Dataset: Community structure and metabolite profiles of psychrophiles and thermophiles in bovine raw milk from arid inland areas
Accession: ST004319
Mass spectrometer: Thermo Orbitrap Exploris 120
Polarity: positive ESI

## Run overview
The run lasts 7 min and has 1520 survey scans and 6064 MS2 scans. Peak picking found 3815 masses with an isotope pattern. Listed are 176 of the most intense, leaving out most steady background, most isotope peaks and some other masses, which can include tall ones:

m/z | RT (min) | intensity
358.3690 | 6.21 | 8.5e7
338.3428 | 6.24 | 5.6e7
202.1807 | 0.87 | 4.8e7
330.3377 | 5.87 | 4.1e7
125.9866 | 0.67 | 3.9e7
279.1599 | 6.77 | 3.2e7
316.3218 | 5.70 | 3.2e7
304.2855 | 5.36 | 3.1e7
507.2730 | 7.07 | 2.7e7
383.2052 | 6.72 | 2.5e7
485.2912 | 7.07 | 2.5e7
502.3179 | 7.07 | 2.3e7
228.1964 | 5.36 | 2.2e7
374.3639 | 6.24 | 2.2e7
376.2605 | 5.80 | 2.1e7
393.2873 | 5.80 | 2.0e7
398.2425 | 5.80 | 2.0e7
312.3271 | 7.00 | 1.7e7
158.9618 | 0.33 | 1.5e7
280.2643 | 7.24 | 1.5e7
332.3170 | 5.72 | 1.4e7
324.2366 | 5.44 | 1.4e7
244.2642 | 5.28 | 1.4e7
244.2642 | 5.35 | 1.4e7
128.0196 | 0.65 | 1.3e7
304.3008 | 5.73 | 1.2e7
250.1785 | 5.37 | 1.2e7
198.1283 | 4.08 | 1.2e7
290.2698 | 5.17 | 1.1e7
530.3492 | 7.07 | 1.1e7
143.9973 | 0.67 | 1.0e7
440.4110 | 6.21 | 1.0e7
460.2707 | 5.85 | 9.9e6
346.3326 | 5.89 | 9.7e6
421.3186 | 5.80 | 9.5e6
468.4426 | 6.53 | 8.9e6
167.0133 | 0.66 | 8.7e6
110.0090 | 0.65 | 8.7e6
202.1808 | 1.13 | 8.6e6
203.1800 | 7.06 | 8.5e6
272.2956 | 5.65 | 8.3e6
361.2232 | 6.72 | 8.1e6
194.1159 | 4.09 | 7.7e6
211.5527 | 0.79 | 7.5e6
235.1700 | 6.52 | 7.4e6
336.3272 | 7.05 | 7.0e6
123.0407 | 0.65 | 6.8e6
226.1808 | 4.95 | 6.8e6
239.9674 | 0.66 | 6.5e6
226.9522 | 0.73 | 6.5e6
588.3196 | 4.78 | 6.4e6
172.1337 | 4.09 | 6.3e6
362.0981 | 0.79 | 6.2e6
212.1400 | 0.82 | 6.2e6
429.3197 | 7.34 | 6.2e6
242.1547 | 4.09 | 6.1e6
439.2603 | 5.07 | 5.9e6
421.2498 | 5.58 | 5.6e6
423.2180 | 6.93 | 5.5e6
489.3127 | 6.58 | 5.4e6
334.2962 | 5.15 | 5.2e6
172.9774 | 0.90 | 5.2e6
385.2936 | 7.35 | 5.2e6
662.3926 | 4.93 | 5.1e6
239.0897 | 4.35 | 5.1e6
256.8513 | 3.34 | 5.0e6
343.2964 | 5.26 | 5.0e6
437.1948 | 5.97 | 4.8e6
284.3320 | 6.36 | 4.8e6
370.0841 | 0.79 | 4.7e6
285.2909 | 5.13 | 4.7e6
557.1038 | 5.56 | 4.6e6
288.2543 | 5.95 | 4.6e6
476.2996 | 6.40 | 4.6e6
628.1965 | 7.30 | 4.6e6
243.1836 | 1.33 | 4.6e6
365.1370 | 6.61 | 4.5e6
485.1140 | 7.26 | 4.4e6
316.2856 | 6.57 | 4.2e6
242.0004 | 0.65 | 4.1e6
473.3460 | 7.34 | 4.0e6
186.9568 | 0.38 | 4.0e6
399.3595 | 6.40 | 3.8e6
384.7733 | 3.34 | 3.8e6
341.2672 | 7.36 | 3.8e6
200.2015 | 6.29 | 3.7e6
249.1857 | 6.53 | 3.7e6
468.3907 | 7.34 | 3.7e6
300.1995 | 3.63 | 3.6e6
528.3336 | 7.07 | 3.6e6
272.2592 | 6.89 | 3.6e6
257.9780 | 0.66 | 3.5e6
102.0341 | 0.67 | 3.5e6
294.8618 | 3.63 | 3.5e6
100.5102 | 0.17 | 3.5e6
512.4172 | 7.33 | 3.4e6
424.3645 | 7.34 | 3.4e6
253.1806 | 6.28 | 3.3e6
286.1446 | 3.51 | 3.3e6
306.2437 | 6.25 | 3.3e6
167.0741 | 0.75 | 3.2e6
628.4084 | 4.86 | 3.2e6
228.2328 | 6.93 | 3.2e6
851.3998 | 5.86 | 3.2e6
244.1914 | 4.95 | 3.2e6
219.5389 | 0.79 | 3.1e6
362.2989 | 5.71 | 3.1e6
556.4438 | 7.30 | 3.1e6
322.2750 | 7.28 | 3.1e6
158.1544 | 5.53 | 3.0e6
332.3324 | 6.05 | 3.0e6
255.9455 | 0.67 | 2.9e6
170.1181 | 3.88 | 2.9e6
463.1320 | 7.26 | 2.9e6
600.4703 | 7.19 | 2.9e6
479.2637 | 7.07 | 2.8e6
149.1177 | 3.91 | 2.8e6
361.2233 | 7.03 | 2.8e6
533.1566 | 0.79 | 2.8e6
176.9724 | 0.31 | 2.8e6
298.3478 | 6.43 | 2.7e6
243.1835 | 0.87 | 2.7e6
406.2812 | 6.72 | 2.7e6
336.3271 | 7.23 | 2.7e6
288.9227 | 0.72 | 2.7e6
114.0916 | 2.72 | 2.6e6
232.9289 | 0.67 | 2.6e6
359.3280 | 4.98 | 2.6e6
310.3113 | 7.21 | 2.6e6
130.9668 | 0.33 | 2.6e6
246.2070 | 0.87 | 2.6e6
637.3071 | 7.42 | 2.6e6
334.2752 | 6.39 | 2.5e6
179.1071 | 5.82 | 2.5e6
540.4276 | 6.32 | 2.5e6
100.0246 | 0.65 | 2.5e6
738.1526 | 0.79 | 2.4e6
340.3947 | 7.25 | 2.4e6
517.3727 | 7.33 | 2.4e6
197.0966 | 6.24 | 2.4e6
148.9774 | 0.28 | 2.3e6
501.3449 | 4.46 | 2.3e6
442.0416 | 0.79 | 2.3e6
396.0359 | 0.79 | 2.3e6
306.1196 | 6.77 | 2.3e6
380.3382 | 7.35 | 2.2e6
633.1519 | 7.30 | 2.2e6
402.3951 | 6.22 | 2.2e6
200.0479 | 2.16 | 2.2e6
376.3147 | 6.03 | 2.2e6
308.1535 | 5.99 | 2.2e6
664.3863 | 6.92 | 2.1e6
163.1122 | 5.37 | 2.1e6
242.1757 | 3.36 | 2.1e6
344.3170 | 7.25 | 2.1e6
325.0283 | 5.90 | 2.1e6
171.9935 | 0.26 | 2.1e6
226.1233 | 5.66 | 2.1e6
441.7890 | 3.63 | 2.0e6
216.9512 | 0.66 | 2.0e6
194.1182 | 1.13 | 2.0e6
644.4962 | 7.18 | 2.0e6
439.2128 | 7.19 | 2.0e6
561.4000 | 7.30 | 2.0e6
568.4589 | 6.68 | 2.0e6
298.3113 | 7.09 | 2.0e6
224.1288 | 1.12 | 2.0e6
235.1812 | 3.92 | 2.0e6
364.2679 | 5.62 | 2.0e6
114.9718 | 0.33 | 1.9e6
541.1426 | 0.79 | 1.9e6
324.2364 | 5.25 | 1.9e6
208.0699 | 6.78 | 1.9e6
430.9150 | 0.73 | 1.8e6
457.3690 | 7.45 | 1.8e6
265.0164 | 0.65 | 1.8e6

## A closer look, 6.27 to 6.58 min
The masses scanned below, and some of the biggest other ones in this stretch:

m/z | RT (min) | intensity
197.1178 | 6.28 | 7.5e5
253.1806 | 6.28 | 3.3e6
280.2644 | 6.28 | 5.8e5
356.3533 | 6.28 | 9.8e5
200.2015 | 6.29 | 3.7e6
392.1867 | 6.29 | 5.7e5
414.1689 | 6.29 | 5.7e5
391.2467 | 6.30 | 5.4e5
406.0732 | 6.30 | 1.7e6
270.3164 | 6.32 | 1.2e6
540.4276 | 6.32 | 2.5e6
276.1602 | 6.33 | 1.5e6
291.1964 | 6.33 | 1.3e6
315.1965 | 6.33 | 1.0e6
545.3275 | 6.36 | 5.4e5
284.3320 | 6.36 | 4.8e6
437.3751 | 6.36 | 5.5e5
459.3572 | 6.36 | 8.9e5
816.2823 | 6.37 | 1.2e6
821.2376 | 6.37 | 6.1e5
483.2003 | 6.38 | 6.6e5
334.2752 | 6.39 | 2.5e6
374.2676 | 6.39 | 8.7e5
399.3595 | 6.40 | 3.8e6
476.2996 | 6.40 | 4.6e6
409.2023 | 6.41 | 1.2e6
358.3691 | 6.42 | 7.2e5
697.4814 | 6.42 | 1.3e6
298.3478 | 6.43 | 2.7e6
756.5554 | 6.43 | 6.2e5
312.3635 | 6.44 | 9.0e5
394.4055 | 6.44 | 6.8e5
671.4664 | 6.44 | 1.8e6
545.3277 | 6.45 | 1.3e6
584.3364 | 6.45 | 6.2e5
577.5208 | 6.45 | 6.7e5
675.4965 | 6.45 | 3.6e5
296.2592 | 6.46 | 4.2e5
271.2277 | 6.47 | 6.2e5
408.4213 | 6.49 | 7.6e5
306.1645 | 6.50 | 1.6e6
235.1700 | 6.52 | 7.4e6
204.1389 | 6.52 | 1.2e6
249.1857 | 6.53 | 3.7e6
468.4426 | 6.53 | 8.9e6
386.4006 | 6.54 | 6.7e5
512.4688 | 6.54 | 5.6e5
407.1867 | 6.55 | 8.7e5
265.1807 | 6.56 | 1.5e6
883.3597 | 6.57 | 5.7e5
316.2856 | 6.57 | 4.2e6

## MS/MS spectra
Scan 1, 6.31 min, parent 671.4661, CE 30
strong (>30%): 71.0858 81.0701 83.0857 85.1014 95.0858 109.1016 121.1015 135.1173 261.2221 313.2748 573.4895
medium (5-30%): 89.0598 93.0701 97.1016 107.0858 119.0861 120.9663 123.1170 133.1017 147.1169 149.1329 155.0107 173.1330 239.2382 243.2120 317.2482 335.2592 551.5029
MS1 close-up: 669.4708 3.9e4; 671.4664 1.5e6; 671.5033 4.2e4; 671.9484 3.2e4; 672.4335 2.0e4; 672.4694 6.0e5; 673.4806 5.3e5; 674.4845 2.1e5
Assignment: Likely formula C37H67O8P ([M+H]+, ion C37H68O8P+). Confidence 0.99. Class: Glycerophospholipids.
Annotated peaks:
m/z 71.0858 C5H11+
m/z 81.0701 C6H9+
m/z 83.0857 C6H11+
m/z 85.1014 C6H13+
m/z 93.0701 C7H9+
m/z 95.0858 C7H11+
m/z 97.1016 C7H13+
m/z 107.0858 C8H11+
m/z 109.1016 C8H13+
m/z 119.0861 C9H11+
m/z 121.1015 C9H13+
m/z 123.1170 C9H15+
m/z 133.1017 C10H13+
m/z 135.1173 C10H15+
m/z 147.1169 C11H15+
m/z 149.1329 C11H17+
m/z 155.0107 C3H8O5P+
m/z 173.1330 C13H17+
m/z 239.2382 C16H31O+
m/z 243.2120 C18H27+
m/z 261.2221 C18H29O+
m/z 313.2748 C19H37O3+
m/z 317.2482 C21H33O2+
m/z 335.2592 C21H35O3+
m/z 573.4895 C37H65O4+ (H3PO4 lost)

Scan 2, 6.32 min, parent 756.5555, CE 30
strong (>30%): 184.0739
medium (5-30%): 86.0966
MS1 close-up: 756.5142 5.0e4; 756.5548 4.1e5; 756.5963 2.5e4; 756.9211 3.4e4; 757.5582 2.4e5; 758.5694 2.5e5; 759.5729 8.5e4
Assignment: Level 3: PC 34:3 | C42H78NO8P | [M+H]+. Sum composition; the individual chains are not resolved.
Annotated peaks:
m/z 86.0966 C5H12N+
m/z 184.0739 C5H15NO4P+

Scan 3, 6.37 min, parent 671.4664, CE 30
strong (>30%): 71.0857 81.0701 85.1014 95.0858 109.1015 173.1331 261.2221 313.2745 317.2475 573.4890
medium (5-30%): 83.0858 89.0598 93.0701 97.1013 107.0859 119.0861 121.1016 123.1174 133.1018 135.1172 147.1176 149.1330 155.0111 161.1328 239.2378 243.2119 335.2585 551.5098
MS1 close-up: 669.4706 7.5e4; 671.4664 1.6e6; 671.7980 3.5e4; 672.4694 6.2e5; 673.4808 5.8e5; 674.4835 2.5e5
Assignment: Likely formula C37H67O8P ([M+H]+, ion C37H68O8P+). Confidence 0.99. Class: Glycerophospholipids.
Annotated peaks:
m/z 71.0857 C5H11+
m/z 81.0701 C6H9+
m/z 83.0858 C6H11+
m/z 85.1014 C6H13+
m/z 93.0701 C7H9+
m/z 95.0858 C7H11+
m/z 97.1013 C7H13+
m/z 107.0859 C8H11+
m/z 109.1015 C8H13+
m/z 119.0861 C9H11+
m/z 121.1016 C9H13+
m/z 123.1174 C9H15+
m/z 133.1018 C10H13+
m/z 135.1172 C10H15+
m/z 147.1176 C11H15+
m/z 149.1330 C11H17+
m/z 155.0111 C3H8O5P+
m/z 161.1328 C12H17+
m/z 173.1331 C13H17+
m/z 239.2378 C16H31O+
m/z 243.2119 C18H27+
m/z 261.2221 C18H29O+
m/z 313.2745 C19H37O3+
m/z 317.2475 C21H33O2+
m/z 335.2585 C21H35O3+
m/z 573.4890 C37H65O4+ (H3PO4 lost)

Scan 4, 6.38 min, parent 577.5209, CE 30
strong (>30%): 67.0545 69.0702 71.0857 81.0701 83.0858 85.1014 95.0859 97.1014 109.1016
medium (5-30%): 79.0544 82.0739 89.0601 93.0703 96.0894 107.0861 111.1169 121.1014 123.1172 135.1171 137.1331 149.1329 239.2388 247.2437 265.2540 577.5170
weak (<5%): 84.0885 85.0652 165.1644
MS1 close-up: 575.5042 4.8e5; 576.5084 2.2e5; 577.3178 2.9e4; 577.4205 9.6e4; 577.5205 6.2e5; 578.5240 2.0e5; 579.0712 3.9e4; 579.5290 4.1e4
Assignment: Ion formula C37H69O4+; adduct and structure open. Confidence 1.00. Class: Glycerolipids.
Annotated peaks:
m/z 67.0545 C5H7+
m/z 69.0702 C5H9+
m/z 71.0857 C5H11+
m/z 79.0544 C6H7+
m/z 81.0701 C6H9+
m/z 83.0858 C6H11+
m/z 85.0652 C5H9O+
m/z 85.1014 C6H13+
m/z 93.0703 C7H9+
m/z 95.0859 C7H11+
m/z 97.1014 C7H13+
m/z 107.0861 C8H11+
m/z 109.1016 C8H13+
m/z 111.1169 C8H15+
m/z 121.1014 C9H13+
m/z 123.1172 C9H15+
m/z 135.1171 C10H15+
m/z 137.1331 C10H17+
m/z 149.1329 C11H17+
m/z 165.1644 C12H21+
m/z 247.2437 C18H31+
m/z 265.2540 C18H33O+
m/z 577.5170 C37H69O4+ (precursor)

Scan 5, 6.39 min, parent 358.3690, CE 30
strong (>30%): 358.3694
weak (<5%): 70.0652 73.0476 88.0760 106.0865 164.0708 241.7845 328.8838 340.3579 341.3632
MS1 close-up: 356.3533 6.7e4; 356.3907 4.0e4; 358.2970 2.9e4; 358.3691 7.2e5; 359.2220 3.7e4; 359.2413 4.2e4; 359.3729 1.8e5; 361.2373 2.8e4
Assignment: Ion formula C22H48NO2+; adduct and structure open. Confidence 1.00.
Annotated peaks:
m/z 340.3579 C22H46NO+ (H2O lost)
m/z 358.3694 C22H48NO2+ (precursor)

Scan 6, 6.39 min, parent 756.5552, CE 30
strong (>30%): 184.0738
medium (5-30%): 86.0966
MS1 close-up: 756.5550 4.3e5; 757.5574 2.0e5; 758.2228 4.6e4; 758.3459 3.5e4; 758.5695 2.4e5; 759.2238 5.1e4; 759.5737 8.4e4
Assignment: Likely formula C42H78NO8P ([M+H]+, ion C42H79NO8P+). Confidence 0.98. Class: Glycerophospholipids.
Annotated peaks:
m/z 86.0966 C5H12N+
m/z 184.0738 C5H15NO4P+

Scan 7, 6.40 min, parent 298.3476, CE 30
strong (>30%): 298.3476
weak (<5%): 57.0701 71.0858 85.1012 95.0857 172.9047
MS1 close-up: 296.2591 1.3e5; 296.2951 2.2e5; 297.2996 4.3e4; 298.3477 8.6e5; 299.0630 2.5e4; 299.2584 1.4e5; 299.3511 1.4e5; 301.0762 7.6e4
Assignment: Ion formula C20H44N+; adduct and structure open. Confidence 1.00. Class: Organonitrogen compounds.
Annotated peaks:
m/z 57.0701 C4H9+
m/z 71.0858 C5H11+
m/z 85.1012 C6H13+
m/z 298.3476 C20H44N+ (precursor)

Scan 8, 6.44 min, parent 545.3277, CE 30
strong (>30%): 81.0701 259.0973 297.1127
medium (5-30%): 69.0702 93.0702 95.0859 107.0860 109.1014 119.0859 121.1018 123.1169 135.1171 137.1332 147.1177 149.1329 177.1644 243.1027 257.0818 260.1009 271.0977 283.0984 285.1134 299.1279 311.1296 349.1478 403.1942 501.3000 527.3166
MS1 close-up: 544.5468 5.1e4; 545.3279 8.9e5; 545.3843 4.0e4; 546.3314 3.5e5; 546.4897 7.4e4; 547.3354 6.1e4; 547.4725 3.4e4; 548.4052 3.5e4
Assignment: Formula only (level 4): ion C35H45O5+; adduct uncertain.
Annotated peaks:
m/z 69.0702 C5H9+
m/z 81.0701 C6H9+
m/z 93.0702 C7H9+
m/z 95.0859 C7H11+
m/z 107.0860 C8H11+
m/z 109.1014 C8H13+
m/z 119.0859 C9H11+
m/z 121.1018 C9H13+
m/z 123.1169 C9H15+
m/z 135.1171 C10H15+
m/z 137.1332 C10H17+
m/z 147.1177 C11H15+
m/z 149.1329 C11H17+
m/z 177.1644 C13H21+
m/z 243.1027 C15H15O3+
m/z 257.0818 C15H13O4+
m/z 259.0973 C15H15O4+
m/z 271.0977 C16H15O4+
m/z 285.1134 C17H17O4+
m/z 297.1127 C18H17O4+
m/z 299.1279 C18H19O4+
m/z 311.1296 C19H19O4+
m/z 501.3000 C33H41O4+ (C2H4O lost)
m/z 527.3166 C35H43O4+ (H2O lost)

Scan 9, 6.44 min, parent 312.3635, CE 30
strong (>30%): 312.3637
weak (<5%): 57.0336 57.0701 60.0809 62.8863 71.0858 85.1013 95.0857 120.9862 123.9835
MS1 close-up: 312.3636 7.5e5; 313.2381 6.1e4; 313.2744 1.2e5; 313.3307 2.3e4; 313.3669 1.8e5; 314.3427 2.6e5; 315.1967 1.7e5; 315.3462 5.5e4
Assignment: Ion formula C21H46N+; adduct and structure open. Confidence 0.97. Class: Organonitrogen compounds.
Ranked candidates for C21H46N [M]+:
trimethyl(octadecyl)azanium, CCCCCCCCCCCCCCCCCC[N+](C)(C)C 13%
not listed 87%
Annotated peaks:
m/z 57.0701 C4H9+
m/z 60.0809 C3H10N+
m/z 71.0858 C5H11+
m/z 85.1013 C6H13+
m/z 312.3637 C21H46N+ (precursor)

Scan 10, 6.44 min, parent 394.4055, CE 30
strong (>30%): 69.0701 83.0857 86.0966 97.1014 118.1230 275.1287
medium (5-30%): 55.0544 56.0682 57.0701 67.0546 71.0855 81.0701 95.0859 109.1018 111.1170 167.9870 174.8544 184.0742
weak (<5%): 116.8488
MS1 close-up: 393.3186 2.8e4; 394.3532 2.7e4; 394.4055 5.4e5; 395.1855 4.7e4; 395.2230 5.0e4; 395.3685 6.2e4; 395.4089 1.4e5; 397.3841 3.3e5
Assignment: Ion formula C26H52NO+; adduct and structure open. Confidence 0.94.
Annotated peaks:
m/z 55.0544 C4H7+
m/z 57.0701 C4H9+
m/z 67.0546 C5H7+
m/z 69.0701 C5H9+
m/z 71.0855 C5H11+
m/z 81.0701 C6H9+
m/z 83.0857 C6H11+
m/z 86.0966 C5H12N+
m/z 95.0859 C7H11+
m/z 97.1014 C7H13+
m/z 109.1018 C8H13+
m/z 111.1170 C8H15+
m/z 118.1230 C6H16NO+

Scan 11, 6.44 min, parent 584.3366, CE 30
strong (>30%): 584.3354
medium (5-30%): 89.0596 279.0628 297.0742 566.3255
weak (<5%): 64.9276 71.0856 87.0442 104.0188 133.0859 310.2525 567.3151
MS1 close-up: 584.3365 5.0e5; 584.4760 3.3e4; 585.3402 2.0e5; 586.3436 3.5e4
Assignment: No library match. No formula scored well. Losses from the precursor: H2O to 566.3255. Low-mass fragments fit 133.0859 C6H13O3+, 89.0596 C4H9O2+, 87.0442 C4H7O2+, 71.0856 C5H11+.

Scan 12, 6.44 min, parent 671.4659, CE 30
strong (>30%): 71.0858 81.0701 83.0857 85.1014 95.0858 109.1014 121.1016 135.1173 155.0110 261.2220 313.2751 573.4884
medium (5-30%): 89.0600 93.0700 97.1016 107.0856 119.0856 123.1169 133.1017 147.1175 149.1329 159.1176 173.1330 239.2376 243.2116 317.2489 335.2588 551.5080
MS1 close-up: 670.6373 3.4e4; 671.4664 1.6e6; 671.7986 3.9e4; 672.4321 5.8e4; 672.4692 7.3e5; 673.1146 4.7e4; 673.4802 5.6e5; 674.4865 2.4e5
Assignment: Likely formula C37H67O8P ([M+H]+, ion C37H68O8P+). Confidence 0.99. Class: Glycerophospholipids.
Annotated peaks:
m/z 71.0858 C5H11+
m/z 81.0701 C6H9+
m/z 83.0857 C6H11+
m/z 85.1014 C6H13+
m/z 93.0700 C7H9+
m/z 95.0858 C7H11+
m/z 97.1016 C7H13+
m/z 107.0856 C8H11+
m/z 109.1014 C8H13+
m/z 119.0856 C9H11+
m/z 121.1016 C9H13+
m/z 123.1169 C9H15+
m/z 133.1017 C10H13+
m/z 135.1173 C10H15+
m/z 147.1175 C11H15+
m/z 149.1329 C11H17+
m/z 155.0110 C3H8O5P+
m/z 159.1176 C12H15+
m/z 173.1330 C13H17+
m/z 239.2376 C16H31O+
m/z 243.2116 C18H27+
m/z 261.2220 C18H29O+
m/z 313.2751 C19H37O3+
m/z 317.2489 C21H33O2+
m/z 335.2588 C21H35O3+
m/z 573.4884 C37H65O4+ (H3PO4 lost)

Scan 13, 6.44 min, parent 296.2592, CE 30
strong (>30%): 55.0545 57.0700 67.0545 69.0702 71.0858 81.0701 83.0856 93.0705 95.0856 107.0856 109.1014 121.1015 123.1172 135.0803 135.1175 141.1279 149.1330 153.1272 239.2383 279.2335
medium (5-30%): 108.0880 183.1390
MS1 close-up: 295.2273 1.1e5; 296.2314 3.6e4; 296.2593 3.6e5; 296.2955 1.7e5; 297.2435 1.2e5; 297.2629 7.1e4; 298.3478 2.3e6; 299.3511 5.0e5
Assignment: Ion formula C18H34NO2+; adduct and structure open. Confidence 1.00.
Annotated peaks:
m/z 55.0545 C4H7+
m/z 57.0700 C4H9+
m/z 67.0545 C5H7+
m/z 69.0702 C5H9+
m/z 71.0858 C5H11+
m/z 81.0701 C6H9+
m/z 83.0856 C6H11+
m/z 93.0705 C7H9+
m/z 95.0856 C7H11+
m/z 107.0856 C8H11+
m/z 109.1014 C8H13+
m/z 121.1015 C9H13+
m/z 123.1172 C9H15+
m/z 135.0803 C9H11O+
m/z 135.1175 C10H15+
m/z 141.1279 C9H17O+
m/z 149.1330 C11H17+
m/z 153.1272 C10H17O+
m/z 183.1390 C11H19O2+
m/z 239.2383 C16H31O+ (C2H3NO lost)
m/z 279.2335 C18H31O2+ (NH3 lost)

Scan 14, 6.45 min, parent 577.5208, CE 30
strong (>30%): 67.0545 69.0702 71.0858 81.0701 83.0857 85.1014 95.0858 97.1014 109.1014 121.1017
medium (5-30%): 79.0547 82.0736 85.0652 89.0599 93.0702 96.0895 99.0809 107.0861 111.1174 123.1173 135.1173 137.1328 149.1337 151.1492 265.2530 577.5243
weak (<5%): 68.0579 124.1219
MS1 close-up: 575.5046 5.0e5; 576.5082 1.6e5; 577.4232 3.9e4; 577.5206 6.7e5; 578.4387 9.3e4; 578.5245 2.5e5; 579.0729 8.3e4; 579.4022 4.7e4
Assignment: Ion formula C37H69O4+; adduct and structure open. Confidence 1.00. Class: Glycerolipids.
Annotated peaks:
m/z 67.0545 C5H7+
m/z 69.0702 C5H9+
m/z 71.0858 C5H11+
m/z 79.0547 C6H7+
m/z 81.0701 C6H9+
m/z 83.0857 C6H11+
m/z 85.0652 C5H9O+
m/z 85.1014 C6H13+
m/z 93.0702 C7H9+
m/z 95.0858 C7H11+
m/z 97.1014 C7H13+
m/z 99.0809 C6H11O+
m/z 107.0861 C8H11+
m/z 109.1014 C8H13+
m/z 111.1174 C8H15+
m/z 121.1017 C9H13+
m/z 123.1173 C9H15+
m/z 135.1173 C10H15+
m/z 137.1328 C10H17+
m/z 149.1337 C11H17+
m/z 151.1492 C11H19+
m/z 265.2530 C18H33O+
m/z 577.5243 C37H69O4+ (precursor)

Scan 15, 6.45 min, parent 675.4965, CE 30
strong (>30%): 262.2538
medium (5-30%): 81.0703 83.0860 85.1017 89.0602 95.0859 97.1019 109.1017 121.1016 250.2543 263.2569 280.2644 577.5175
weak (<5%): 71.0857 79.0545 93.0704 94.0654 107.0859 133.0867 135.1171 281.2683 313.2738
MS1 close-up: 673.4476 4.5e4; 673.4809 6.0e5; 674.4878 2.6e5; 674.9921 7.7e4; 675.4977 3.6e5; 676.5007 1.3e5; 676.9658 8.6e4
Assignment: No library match. No formula scored well. Low-mass fragments fit 121.1016 C9H13+, 109.1017 C8H13+, 97.1019 C7H13+, 95.0859 C7H11+, 89.0602 C4H9O2+, 85.1017 C6H13+, 83.0860 C6H11+, 81.0703 C6H9+.

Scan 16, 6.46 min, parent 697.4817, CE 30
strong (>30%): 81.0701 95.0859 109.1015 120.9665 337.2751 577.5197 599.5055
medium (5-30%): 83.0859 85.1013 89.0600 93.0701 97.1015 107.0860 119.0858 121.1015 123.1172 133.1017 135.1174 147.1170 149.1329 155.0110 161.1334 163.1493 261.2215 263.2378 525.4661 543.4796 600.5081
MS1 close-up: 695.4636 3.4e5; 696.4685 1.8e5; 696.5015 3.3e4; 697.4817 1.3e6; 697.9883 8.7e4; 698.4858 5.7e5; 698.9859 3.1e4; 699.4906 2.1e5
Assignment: Tentatively the lipid PA 36:4 (C39H69O8P, [M+H]+). Confidence 0.55.
Annotated peaks:
m/z 81.0701 C6H9+
m/z 83.0859 C6H11+
m/z 85.1013 C6H13+
m/z 93.0701 C7H9+
m/z 95.0859 C7H11+
m/z 97.1015 C7H13+
m/z 107.0860 C8H11+
m/z 109.1015 C8H13+
m/z 119.0858 C9H11+
m/z 121.1015 C9H13+
m/z 123.1172 C9H15+
m/z 133.1017 C10H13+
m/z 135.1174 C10H15+
m/z 147.1170 C11H15+
m/z 149.1329 C11H17+
m/z 155.0110 C3H8O5P+
m/z 161.1334 C12H17+
m/z 163.1493 C12H19+
m/z 261.2215 C18H29O+
m/z 263.2378 C18H31O+
m/z 337.2751 C21H37O3+
m/z 543.4796 C36H63O3+
m/z 577.5197 C37H69O4+
m/z 599.5055 C39H67O4+ (H3PO4 lost)

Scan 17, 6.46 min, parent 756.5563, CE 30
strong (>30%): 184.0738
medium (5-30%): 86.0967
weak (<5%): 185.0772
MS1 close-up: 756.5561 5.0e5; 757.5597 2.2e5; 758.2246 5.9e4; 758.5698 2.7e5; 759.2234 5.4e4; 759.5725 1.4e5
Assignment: Likely formula C42H78NO8P ([M+H]+, ion C42H79NO8P+). Confidence 0.98. Class: Glycerophospholipids.
Annotated peaks:
m/z 86.0967 C5H12N+
m/z 184.0738 C5H15NO4P+

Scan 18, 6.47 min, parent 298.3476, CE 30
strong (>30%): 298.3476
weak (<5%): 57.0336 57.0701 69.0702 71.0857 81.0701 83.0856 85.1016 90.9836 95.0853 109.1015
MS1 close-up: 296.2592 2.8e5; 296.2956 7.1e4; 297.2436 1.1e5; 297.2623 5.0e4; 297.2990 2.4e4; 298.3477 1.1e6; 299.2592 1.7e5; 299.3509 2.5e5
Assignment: Ion formula C20H44N+; adduct and structure open. Confidence 1.00. Class: Organonitrogen compounds.
Annotated peaks:
m/z 57.0701 C4H9+
m/z 69.0702 C5H9+
m/z 71.0857 C5H11+
m/z 83.0856 C6H11+
m/z 85.1016 C6H13+
m/z 298.3476 C20H44N+ (precursor)

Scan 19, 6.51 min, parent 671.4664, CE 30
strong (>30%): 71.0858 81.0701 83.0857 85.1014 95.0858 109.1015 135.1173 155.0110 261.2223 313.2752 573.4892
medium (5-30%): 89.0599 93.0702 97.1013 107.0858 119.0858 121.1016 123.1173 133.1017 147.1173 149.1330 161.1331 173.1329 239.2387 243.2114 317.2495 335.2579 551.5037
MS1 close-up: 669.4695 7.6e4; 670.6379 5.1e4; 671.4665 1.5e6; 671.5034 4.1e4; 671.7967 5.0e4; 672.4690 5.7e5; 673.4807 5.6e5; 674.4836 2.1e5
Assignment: Likely formula C37H67O8P ([M+H]+, ion C37H68O8P+). Confidence 0.99. Class: Glycerophospholipids.
Annotated peaks:
m/z 71.0858 C5H11+
m/z 81.0701 C6H9+
m/z 83.0857 C6H11+
m/z 85.1014 C6H13+
m/z 93.0702 C7H9+
m/z 95.0858 C7H11+
m/z 97.1013 C7H13+
m/z 107.0858 C8H11+
m/z 109.1015 C8H13+
m/z 119.0858 C9H11+
m/z 121.1016 C9H13+
m/z 123.1173 C9H15+
m/z 133.1017 C10H13+
m/z 135.1173 C10H15+
m/z 147.1173 C11H15+
m/z 149.1330 C11H17+
m/z 155.0110 C3H8O5P+
m/z 161.1331 C12H17+
m/z 173.1329 C13H17+
m/z 243.2114 C18H27+
m/z 261.2223 C18H29O+
m/z 313.2752 C19H37O3+
m/z 551.5037 C35H67O4+
m/z 573.4892 C37H65O4+ (H3PO4 lost)

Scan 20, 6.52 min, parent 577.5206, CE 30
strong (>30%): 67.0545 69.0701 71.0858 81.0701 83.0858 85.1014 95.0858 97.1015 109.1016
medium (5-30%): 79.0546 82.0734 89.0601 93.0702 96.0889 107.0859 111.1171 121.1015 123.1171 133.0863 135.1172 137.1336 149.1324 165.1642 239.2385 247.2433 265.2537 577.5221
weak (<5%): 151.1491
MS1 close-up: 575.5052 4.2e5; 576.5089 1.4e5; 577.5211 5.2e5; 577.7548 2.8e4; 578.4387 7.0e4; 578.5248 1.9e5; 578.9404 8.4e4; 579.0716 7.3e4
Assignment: Ion formula C37H69O4+; adduct and structure open. Confidence 1.00. Class: Glycerolipids.
Annotated peaks:
m/z 67.0545 C5H7+
m/z 69.0701 C5H9+
m/z 71.0858 C5H11+
m/z 79.0546 C6H7+
m/z 81.0701 C6H9+
m/z 83.0858 C6H11+
m/z 85.1014 C6H13+
m/z 93.0702 C7H9+
m/z 95.0858 C7H11+
m/z 97.1015 C7H13+
m/z 107.0859 C8H11+
m/z 109.1016 C8H13+
m/z 111.1171 C8H15+
m/z 121.1015 C9H13+
m/z 123.1171 C9H15+
m/z 135.1172 C10H15+
m/z 137.1336 C10H17+
m/z 149.1324 C11H17+
m/z 151.1491 C11H19+
m/z 165.1642 C12H21+
m/z 239.2385 C16H31O+
m/z 247.2433 C18H31+
m/z 265.2537 C18H33O+
m/z 577.5221 C37H69O4+ (precursor)

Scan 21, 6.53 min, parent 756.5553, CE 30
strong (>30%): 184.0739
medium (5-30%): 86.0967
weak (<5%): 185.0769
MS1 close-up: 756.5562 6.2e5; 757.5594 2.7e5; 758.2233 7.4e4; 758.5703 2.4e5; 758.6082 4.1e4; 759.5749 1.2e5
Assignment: phosphatidylcholine; PC 34:3; C42H78NO8P; [M+H]+.
Annotated peaks:
m/z 86.0967 C5H12N+
m/z 184.0739 C5H15NO4P+

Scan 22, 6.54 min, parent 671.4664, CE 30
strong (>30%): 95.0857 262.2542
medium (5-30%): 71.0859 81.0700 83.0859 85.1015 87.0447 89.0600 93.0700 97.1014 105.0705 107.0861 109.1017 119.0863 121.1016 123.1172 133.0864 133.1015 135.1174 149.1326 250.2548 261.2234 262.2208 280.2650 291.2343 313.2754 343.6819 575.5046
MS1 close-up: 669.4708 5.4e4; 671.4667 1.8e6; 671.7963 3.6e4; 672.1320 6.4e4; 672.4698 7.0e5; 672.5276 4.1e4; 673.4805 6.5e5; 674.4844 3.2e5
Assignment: Ion formula C37H68O8P+; adduct and structure open. Confidence 0.96. Class: Glycerophospholipids. This scan alone may not settle the call.
Annotated peaks:
m/z 71.0859 C5H11+
m/z 81.0700 C6H9+
m/z 83.0859 C6H11+
m/z 85.1015 C6H13+
m/z 87.0447 C4H7O2+
m/z 93.0700 C7H9+
m/z 95.0857 C7H11+
m/z 97.1014 C7H13+
m/z 105.0705 C8H9+
m/z 107.0861 C8H11+
m/z 109.1017 C8H13+
m/z 119.0863 C9H11+
m/z 121.1016 C9H13+
m/z 123.1172 C9H15+
m/z 133.1015 C10H13+
m/z 135.1174 C10H15+
m/z 149.1326 C11H17+
m/z 313.2754 C19H37O3+
m/z 575.5046 C37H67O4+ (HO4P lost)

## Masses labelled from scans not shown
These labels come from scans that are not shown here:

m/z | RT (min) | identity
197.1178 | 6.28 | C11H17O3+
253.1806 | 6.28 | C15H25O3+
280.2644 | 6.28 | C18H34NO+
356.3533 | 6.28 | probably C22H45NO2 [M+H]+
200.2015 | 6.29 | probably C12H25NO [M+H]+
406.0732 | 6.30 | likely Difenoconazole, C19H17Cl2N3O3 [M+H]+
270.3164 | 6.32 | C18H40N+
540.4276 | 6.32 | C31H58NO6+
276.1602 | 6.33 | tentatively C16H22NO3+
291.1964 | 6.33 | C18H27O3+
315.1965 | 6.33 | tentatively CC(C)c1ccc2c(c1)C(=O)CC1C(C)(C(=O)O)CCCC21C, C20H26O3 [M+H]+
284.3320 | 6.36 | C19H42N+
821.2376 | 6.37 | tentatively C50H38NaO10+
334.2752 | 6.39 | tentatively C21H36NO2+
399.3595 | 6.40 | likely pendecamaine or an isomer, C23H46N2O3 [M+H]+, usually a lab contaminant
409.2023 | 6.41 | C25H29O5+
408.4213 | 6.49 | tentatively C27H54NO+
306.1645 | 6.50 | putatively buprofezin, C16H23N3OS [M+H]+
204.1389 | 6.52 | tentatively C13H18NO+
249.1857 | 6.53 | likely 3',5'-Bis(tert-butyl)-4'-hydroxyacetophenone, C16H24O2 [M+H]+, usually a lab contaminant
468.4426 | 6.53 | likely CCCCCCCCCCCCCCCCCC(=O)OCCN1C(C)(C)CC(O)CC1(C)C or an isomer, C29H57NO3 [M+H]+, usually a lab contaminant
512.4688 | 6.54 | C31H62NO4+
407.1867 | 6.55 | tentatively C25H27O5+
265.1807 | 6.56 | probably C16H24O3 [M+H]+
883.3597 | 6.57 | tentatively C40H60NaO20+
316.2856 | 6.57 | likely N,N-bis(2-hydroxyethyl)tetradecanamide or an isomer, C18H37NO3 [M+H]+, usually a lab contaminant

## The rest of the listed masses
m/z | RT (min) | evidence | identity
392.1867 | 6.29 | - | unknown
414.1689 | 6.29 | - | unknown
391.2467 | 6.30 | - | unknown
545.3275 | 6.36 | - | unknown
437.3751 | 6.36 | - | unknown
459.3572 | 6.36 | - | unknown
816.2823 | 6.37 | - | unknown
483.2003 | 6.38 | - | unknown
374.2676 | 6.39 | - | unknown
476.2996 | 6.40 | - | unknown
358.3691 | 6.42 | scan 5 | C22H48NO2+
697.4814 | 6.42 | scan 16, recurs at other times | tentatively PA 36:4, C39H69O8P [M+H]+ (perhaps background, or a peak's tail)
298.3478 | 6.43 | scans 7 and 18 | C20H44N+
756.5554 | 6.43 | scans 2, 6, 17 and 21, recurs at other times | PC 34:3, C42H78NO8P [M+H]+ (perhaps background, or a peak's tail)
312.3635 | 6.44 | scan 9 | C21H46N+
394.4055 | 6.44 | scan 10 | C26H52NO+
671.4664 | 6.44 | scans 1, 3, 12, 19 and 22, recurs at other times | probably C37H67O8P [M+H]+ (perhaps background, or a peak's tail)
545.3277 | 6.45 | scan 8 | C35H45O5+
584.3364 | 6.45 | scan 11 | unknown
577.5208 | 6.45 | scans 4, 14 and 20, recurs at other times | C37H69O4+ (perhaps background, or a peak's tail)
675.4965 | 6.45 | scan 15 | unknown
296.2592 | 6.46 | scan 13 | C18H34NO2+
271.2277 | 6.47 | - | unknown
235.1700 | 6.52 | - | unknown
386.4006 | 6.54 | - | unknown